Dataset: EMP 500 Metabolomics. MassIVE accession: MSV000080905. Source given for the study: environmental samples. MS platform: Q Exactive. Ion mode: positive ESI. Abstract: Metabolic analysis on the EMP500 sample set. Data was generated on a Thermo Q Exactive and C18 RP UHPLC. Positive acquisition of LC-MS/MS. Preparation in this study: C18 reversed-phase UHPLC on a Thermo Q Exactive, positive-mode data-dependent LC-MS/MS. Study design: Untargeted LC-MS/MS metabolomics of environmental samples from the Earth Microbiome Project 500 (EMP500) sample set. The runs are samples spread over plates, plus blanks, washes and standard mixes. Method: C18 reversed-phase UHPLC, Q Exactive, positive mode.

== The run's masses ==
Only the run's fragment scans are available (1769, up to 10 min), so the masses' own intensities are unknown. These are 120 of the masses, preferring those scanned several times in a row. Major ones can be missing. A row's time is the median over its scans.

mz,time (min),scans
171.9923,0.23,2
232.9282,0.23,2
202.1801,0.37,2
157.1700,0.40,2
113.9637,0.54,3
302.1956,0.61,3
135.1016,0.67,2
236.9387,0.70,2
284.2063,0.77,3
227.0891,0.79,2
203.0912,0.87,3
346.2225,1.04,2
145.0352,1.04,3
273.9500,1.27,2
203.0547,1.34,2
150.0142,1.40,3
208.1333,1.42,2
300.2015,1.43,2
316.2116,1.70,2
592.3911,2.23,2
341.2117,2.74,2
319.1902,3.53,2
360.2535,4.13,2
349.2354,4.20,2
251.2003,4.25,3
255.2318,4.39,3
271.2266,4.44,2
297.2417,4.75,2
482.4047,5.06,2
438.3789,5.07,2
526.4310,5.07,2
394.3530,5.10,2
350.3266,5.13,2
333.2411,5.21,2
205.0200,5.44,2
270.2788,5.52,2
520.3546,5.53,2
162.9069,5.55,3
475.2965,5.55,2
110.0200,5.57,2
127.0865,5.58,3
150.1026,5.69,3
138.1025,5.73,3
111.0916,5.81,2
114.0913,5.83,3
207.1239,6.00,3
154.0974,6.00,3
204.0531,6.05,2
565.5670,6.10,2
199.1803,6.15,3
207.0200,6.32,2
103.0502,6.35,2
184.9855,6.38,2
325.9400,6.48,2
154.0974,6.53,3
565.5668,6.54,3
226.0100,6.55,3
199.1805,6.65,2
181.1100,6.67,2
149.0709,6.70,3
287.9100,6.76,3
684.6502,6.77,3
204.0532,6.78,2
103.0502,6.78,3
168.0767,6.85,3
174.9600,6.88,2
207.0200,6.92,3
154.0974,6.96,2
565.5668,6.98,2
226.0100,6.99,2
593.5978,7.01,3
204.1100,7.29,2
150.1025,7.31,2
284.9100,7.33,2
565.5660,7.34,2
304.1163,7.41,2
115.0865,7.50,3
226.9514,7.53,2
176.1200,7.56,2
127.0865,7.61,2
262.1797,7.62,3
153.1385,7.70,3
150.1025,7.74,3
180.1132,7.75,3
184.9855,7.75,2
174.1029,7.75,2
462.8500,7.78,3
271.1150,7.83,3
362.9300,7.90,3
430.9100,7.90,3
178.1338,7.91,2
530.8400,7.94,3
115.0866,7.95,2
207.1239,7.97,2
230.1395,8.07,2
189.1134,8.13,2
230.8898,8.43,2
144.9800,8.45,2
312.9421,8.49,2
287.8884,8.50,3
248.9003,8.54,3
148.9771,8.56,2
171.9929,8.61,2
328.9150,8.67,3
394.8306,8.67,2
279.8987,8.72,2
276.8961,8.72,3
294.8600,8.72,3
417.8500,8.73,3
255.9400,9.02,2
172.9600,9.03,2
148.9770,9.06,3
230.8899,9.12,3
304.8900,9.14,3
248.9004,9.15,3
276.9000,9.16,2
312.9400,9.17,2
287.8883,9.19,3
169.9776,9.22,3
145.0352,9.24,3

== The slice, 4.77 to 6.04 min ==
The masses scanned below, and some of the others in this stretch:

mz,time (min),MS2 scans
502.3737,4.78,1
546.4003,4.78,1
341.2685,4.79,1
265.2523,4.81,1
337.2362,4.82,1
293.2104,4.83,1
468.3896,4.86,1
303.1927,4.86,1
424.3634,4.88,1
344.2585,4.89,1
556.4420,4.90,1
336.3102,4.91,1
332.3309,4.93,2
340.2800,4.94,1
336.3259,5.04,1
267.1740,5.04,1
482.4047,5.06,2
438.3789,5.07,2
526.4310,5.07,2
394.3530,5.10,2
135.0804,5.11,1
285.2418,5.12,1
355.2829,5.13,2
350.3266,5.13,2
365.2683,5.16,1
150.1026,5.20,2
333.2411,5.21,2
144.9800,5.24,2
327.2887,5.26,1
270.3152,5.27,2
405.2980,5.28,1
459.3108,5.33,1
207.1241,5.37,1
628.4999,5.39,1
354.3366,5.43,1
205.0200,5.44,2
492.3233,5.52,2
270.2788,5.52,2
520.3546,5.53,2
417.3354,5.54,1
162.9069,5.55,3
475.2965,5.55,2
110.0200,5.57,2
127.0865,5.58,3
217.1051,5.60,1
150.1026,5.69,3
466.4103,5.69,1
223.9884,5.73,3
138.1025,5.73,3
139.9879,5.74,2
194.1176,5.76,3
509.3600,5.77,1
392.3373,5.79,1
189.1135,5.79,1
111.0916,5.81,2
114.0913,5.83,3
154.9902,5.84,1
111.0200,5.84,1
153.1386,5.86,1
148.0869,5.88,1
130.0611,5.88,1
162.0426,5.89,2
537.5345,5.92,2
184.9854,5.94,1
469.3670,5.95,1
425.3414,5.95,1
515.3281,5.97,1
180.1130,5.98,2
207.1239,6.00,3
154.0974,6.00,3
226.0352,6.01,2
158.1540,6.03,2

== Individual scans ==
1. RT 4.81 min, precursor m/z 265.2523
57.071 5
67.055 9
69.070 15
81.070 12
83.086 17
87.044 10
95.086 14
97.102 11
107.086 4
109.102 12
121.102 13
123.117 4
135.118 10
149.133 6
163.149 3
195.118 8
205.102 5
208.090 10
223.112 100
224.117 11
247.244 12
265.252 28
The ion is C18H33O+.

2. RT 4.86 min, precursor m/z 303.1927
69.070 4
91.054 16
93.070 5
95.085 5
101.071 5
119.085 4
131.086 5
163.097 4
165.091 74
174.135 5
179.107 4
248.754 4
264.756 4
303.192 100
Peaks explained: 165.091 C10H13O2+, 95.085 C7H11+, 93.070 C7H9+, 91.054 C7H7+. Ion formula probably C17H28NaO3+. Confidence 0.64.

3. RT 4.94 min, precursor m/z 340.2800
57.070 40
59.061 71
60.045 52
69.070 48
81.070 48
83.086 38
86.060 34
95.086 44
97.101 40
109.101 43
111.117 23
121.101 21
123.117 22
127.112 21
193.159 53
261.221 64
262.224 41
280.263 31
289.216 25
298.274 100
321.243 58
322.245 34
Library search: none. Formula: undetermined. Low-mass fragments fit 95.086 C7H11+, 81.070 C6H9+, 69.070 C5H9+, 60.045 C2H6NO+, 59.061 C2H7N2+.

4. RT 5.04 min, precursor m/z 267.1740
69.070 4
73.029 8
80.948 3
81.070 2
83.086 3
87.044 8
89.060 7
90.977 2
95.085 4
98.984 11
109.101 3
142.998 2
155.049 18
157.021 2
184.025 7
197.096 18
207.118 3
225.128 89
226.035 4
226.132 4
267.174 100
Fragment formulas: 225.128 C16H17O+, 197.096 C14H13O+, 155.049 C11H7O+. Ion formula probably C19H23O+. Confidence 0.73.

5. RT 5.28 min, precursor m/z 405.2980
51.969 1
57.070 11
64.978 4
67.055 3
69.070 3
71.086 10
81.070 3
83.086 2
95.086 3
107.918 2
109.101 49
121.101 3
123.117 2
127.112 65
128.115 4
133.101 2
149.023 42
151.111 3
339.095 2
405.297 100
Ion formula probably C25H41O4+. This scan alone may not settle the call. Confidence 0.87.

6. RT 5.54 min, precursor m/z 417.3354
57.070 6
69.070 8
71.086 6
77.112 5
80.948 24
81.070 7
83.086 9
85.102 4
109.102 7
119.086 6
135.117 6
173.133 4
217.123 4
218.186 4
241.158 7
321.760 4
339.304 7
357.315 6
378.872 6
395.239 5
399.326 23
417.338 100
Peaks explained: 399.326 C27H43O2+, 339.304 C25H39+, 109.102 C8H13+, 83.086 C6H11+, 81.070 C6H9+, 69.070 C5H9+. Ion C27H45O3+, likely [M+H]+ of C27H44O3; structure open. Confidence 0.87. Class: Steroids and steroid derivatives.
Possible structures for C27H44O3 [M+H]+ (probability):
38% Secalciferol, C=C1CCC(O)CC1=CC=C1CCCC2(C)C1CCC2C(C)CCC(O)C(C)(C)O
10% CC(C)CCCC(C)C1CCC2C3=CC(=O)C4CC(O)C(O)CC4(C)C3CCC21C
8% DHCEO, CC(C)CCCC(C)C1CCC2C3=CC(=O)C4(O)CC(O)CCC4(C)C3CCC21C
44% other

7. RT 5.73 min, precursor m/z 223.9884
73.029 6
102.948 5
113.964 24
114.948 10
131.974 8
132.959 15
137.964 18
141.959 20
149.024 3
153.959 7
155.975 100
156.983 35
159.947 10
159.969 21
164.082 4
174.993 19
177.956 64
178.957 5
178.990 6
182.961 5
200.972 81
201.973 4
Reads as inorganic or metal-containing ion. Confidence 0.80.

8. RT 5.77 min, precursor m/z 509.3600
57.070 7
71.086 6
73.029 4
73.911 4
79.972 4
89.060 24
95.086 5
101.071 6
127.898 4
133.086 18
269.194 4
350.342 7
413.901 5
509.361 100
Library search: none. Formula: undetermined. Low-mass fragments fit 133.086 C6H13O3+, 101.071 C4H9N2O+, 89.060 C4H9O2+, 71.086 C5H11+, 57.070 C4H9+.

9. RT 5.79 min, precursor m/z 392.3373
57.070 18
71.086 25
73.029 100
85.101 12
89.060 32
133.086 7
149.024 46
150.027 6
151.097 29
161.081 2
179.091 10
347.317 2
Assigned product ions: 151.097 C6H15O4+, 73.029 C3H5O2+, 71.086 C5H11+. Ion C21H46NO5+, likely [M+NH4]+ of C21H42O5; structure open. Confidence 0.78.
Possible structures for C21H42O5 [M+NH4]+ (probability):
19% CCCCCCCCCCCCCCOCCOCCOCCOC=O (in silico)
81% other

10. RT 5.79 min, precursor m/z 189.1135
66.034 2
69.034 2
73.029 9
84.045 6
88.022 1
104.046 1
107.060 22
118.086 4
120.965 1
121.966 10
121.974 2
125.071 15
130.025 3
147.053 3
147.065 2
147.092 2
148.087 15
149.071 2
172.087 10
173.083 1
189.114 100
Assigned product ions: 148.087 C8H10N3+, 107.060 C6H7N2+. The ion is C10H13N4+.

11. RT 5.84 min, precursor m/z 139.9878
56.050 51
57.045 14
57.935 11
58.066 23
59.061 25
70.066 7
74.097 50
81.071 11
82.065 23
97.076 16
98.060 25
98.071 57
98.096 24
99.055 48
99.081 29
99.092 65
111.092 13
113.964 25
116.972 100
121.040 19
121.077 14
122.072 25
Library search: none. Formula: undetermined.

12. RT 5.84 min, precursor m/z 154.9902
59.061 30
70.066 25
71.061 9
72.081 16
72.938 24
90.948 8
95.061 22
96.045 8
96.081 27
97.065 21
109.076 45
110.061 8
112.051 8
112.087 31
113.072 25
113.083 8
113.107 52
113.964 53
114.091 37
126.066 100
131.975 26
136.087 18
Likely iron adduct ion: FeC4H7N2O+. Confidence 0.93.

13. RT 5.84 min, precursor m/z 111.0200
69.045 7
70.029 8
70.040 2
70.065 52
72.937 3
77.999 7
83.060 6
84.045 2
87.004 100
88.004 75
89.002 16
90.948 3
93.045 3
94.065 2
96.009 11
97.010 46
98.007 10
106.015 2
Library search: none. Formula: undetermined.

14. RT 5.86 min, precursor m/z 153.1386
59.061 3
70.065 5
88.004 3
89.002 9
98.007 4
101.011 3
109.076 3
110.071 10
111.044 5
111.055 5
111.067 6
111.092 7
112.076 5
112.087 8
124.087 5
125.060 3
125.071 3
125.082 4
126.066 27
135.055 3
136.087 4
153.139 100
Ion formula probably C9H17N2+. This scan alone may not settle the call.

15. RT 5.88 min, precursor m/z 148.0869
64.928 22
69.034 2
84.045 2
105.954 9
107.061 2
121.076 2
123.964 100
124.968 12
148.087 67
Ion formula probably C8H10N3+. This scan alone may not settle the call. Much of the strong signal is not assigned to this ion.

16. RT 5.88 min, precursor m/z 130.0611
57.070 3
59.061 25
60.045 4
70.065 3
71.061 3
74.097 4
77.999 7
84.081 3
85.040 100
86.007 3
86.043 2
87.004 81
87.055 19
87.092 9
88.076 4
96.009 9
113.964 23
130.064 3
Assigned ions: 87.055 C3H7N2O+, 85.040 C3H5N2O+, 59.061 C2H7N2+. Ion C4H8N3O2+, likely [M+H]+ of C4H7N3O2; structure open. Confidence 0.85.

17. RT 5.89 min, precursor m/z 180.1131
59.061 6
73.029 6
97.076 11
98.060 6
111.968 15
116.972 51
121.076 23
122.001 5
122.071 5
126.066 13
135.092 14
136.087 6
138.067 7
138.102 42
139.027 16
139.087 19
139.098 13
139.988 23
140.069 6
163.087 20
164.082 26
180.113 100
Assigned product ions: 164.082 C8H10N3O+, 138.102 C7H12N3+, 121.076 C7H9N2+. Ion formula probably C9H14N3O+. Confidence 0.81.

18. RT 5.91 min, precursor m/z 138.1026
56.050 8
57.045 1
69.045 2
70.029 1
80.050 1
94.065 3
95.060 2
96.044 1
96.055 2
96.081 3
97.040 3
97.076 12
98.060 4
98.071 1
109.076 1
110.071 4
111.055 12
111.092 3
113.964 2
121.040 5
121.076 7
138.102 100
Ion formula probably C7H12N3+. Confidence 0.80.

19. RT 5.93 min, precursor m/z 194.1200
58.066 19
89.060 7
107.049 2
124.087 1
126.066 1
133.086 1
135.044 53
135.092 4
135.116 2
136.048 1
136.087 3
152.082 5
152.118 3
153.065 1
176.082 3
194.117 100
Ion C11H16NO2+, likely [M+H]+ of C11H15NO2; structure open. Confidence 0.88.

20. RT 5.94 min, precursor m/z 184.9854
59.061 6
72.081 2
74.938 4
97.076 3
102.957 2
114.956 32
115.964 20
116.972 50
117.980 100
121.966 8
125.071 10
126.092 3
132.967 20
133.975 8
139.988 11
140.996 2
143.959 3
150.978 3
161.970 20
Reads as inorganic or metal-containing ion. Confidence 0.80.

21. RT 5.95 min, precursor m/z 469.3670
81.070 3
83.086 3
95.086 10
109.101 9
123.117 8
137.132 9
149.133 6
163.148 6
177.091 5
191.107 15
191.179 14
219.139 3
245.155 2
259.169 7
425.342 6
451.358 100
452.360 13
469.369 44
Ion formula probably C31H49O3+. This scan alone may not settle the call. Confidence 0.74.

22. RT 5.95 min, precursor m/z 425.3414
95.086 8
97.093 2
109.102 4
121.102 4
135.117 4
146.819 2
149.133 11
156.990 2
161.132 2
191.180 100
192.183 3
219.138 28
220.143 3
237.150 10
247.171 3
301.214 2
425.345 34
Ion formula probably C29H45O2+. Confidence 0.88.
Possible structures for C29H44O2 [M+H]+ (probability):
5% CC(C)=CCCC(C)C1CCC2C3C(=O)C=C4C(C)(C)C(=O)CCC4(C)C3CCC12C
3% CC(C=O)=CC(C1=C(C)CCCC1(C)C)C12CCC3(C1)C(C(=O)CCC3(C)C)C2(C)C
3% COC(=O)C12CCC(C)(C)CC1C1=CCC3C4(C)CCC(C)=C4CCC3(C)C1(C)CC2
89% other

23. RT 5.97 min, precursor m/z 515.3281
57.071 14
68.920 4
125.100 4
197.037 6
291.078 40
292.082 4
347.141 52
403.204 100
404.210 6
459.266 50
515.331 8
Ion C31H48O4P+, likely [M+H]+ of C31H47O4P; structure open. Confidence 0.83.

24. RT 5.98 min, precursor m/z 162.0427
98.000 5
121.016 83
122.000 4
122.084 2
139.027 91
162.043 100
Likely calcium adduct ion: CaC2H10N4O2+. Confidence 0.67.

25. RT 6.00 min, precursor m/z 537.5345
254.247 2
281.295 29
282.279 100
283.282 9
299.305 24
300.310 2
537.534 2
Fragments: 299.305 C18H39N2O+, 282.279 C18H36NO+, 281.295 C18H37N2+. Tentatively N-[2-(hexadecanoylamino)ethyl]hexadecanamide, CCCCCCCCCCCCCCCC(=O)NCCNC(=O)CCCCCCCCCCCCCCC or a related isomer (C34H68N2O2, [M+H]+). Confidence 0.68. Class: Fatty Acyls.

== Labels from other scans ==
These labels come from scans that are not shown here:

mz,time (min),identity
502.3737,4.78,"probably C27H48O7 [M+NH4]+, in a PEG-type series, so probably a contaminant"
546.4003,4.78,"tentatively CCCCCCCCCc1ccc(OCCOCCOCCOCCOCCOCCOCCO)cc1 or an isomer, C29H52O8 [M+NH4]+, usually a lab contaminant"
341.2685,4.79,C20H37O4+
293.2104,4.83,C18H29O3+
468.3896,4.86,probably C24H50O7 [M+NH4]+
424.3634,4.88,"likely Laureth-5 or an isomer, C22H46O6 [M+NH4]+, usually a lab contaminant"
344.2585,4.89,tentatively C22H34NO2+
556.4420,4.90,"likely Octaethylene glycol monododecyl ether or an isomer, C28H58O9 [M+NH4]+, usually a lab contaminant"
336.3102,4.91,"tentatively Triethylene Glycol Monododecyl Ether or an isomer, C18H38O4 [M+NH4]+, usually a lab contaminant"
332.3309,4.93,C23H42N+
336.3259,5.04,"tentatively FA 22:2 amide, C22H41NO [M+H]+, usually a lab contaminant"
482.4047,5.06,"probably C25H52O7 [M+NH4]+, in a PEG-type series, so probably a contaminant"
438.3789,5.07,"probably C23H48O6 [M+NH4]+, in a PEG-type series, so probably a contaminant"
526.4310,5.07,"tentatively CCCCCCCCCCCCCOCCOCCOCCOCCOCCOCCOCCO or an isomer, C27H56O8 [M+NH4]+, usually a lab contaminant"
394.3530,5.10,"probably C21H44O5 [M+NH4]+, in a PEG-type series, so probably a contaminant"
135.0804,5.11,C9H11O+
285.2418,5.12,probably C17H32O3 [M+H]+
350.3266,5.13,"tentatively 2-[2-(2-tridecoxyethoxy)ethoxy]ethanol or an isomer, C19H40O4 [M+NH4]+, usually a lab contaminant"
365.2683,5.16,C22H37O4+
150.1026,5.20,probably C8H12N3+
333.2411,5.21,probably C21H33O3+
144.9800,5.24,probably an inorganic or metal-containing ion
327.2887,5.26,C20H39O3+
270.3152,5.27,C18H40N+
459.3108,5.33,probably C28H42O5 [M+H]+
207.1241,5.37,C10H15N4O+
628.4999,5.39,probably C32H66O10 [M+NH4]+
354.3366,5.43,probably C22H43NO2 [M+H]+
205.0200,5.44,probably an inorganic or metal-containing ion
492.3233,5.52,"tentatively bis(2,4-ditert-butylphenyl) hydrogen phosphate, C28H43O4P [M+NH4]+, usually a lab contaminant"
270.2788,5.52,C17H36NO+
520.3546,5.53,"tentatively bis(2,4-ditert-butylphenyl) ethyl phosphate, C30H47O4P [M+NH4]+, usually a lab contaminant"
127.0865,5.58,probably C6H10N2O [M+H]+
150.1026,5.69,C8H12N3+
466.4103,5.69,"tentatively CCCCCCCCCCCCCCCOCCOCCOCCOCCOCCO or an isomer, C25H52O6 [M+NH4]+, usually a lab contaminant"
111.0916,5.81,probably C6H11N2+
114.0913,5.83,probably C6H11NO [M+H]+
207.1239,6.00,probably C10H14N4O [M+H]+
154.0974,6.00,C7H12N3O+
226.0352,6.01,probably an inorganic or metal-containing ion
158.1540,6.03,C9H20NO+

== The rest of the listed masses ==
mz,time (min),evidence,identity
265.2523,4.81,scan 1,probably C18H33O+
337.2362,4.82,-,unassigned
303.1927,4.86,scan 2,tentatively C17H28NaO3+
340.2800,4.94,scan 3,unassigned
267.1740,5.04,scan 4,tentatively C19H23O+
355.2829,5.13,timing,"probably [M+Na]+ of the molecule that gives 350.3266 (tentatively 2-[2-(2-tridecoxyethoxy)ethoxy]ethanol or an isomer), usually a lab contaminant"
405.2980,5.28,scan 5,tentatively C25H41O4+
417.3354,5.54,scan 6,probably C27H44O3 [M+H]+
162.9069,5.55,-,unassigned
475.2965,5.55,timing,"probably [M+H]+ of the molecule that gives 492.3233 (C28H43O4P), usually a lab contaminant"
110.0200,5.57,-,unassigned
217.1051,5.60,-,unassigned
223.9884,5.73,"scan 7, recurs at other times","probably an inorganic or metal-containing ion (perhaps background, or a peak's tail)"
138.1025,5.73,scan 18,tentatively C7H12N3+
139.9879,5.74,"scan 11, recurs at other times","unassigned (perhaps background, or a peak's tail)"
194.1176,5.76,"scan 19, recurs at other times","probably C11H15NO2 [M+H]+ (perhaps background, or a peak's tail)"
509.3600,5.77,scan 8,unassigned
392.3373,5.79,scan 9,probably C21H42O5 [M+NH4]+
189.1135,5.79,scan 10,probably C10H13N4+
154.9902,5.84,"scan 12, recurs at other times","probably an iron adduct ion (perhaps background, or a peak's tail)"
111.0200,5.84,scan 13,unassigned
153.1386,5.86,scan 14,tentatively C9H17N2+
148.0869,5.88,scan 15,tentatively C8H10N3+ (the spectrum may be mixed)
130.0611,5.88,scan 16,probably C4H7N3O2 [M+H]+
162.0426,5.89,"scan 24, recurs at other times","probably a calcium adduct ion (perhaps background, or a peak's tail)"
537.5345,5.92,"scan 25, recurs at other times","tentatively N-[2-(hexadecanoylamino)ethyl]hexadecanamide or an isomer, C34H68N2O2 [M+H]+, usually a lab contaminant (perhaps background, or a peak's tail)"
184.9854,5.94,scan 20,probably an inorganic or metal-containing ion
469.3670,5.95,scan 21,tentatively C31H49O3+
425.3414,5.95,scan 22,tentatively C29H45O2+
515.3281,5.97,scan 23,probably C31H47O4P [M+H]+
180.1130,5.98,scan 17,tentatively C9H14N3O+

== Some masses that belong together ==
- At 5.13 min, 2 masses probably come from one molecule, tentatively 2-[2-(2-tridecoxyethoxy)ethoxy]ethanol or an isomer (C19H40O4), usually a lab contaminant: 350.3266 [M+NH4]+ and 355.2829 [M+Na]+.
- At 5.52 min, 2 masses probably come from one molecule, tentatively bis(2,4-ditert-butylphenyl) hydrogen phosphate (C28H43O4P), usually a lab contaminant: 492.3233 [M+NH4]+ and 475.2965 [M+H]+.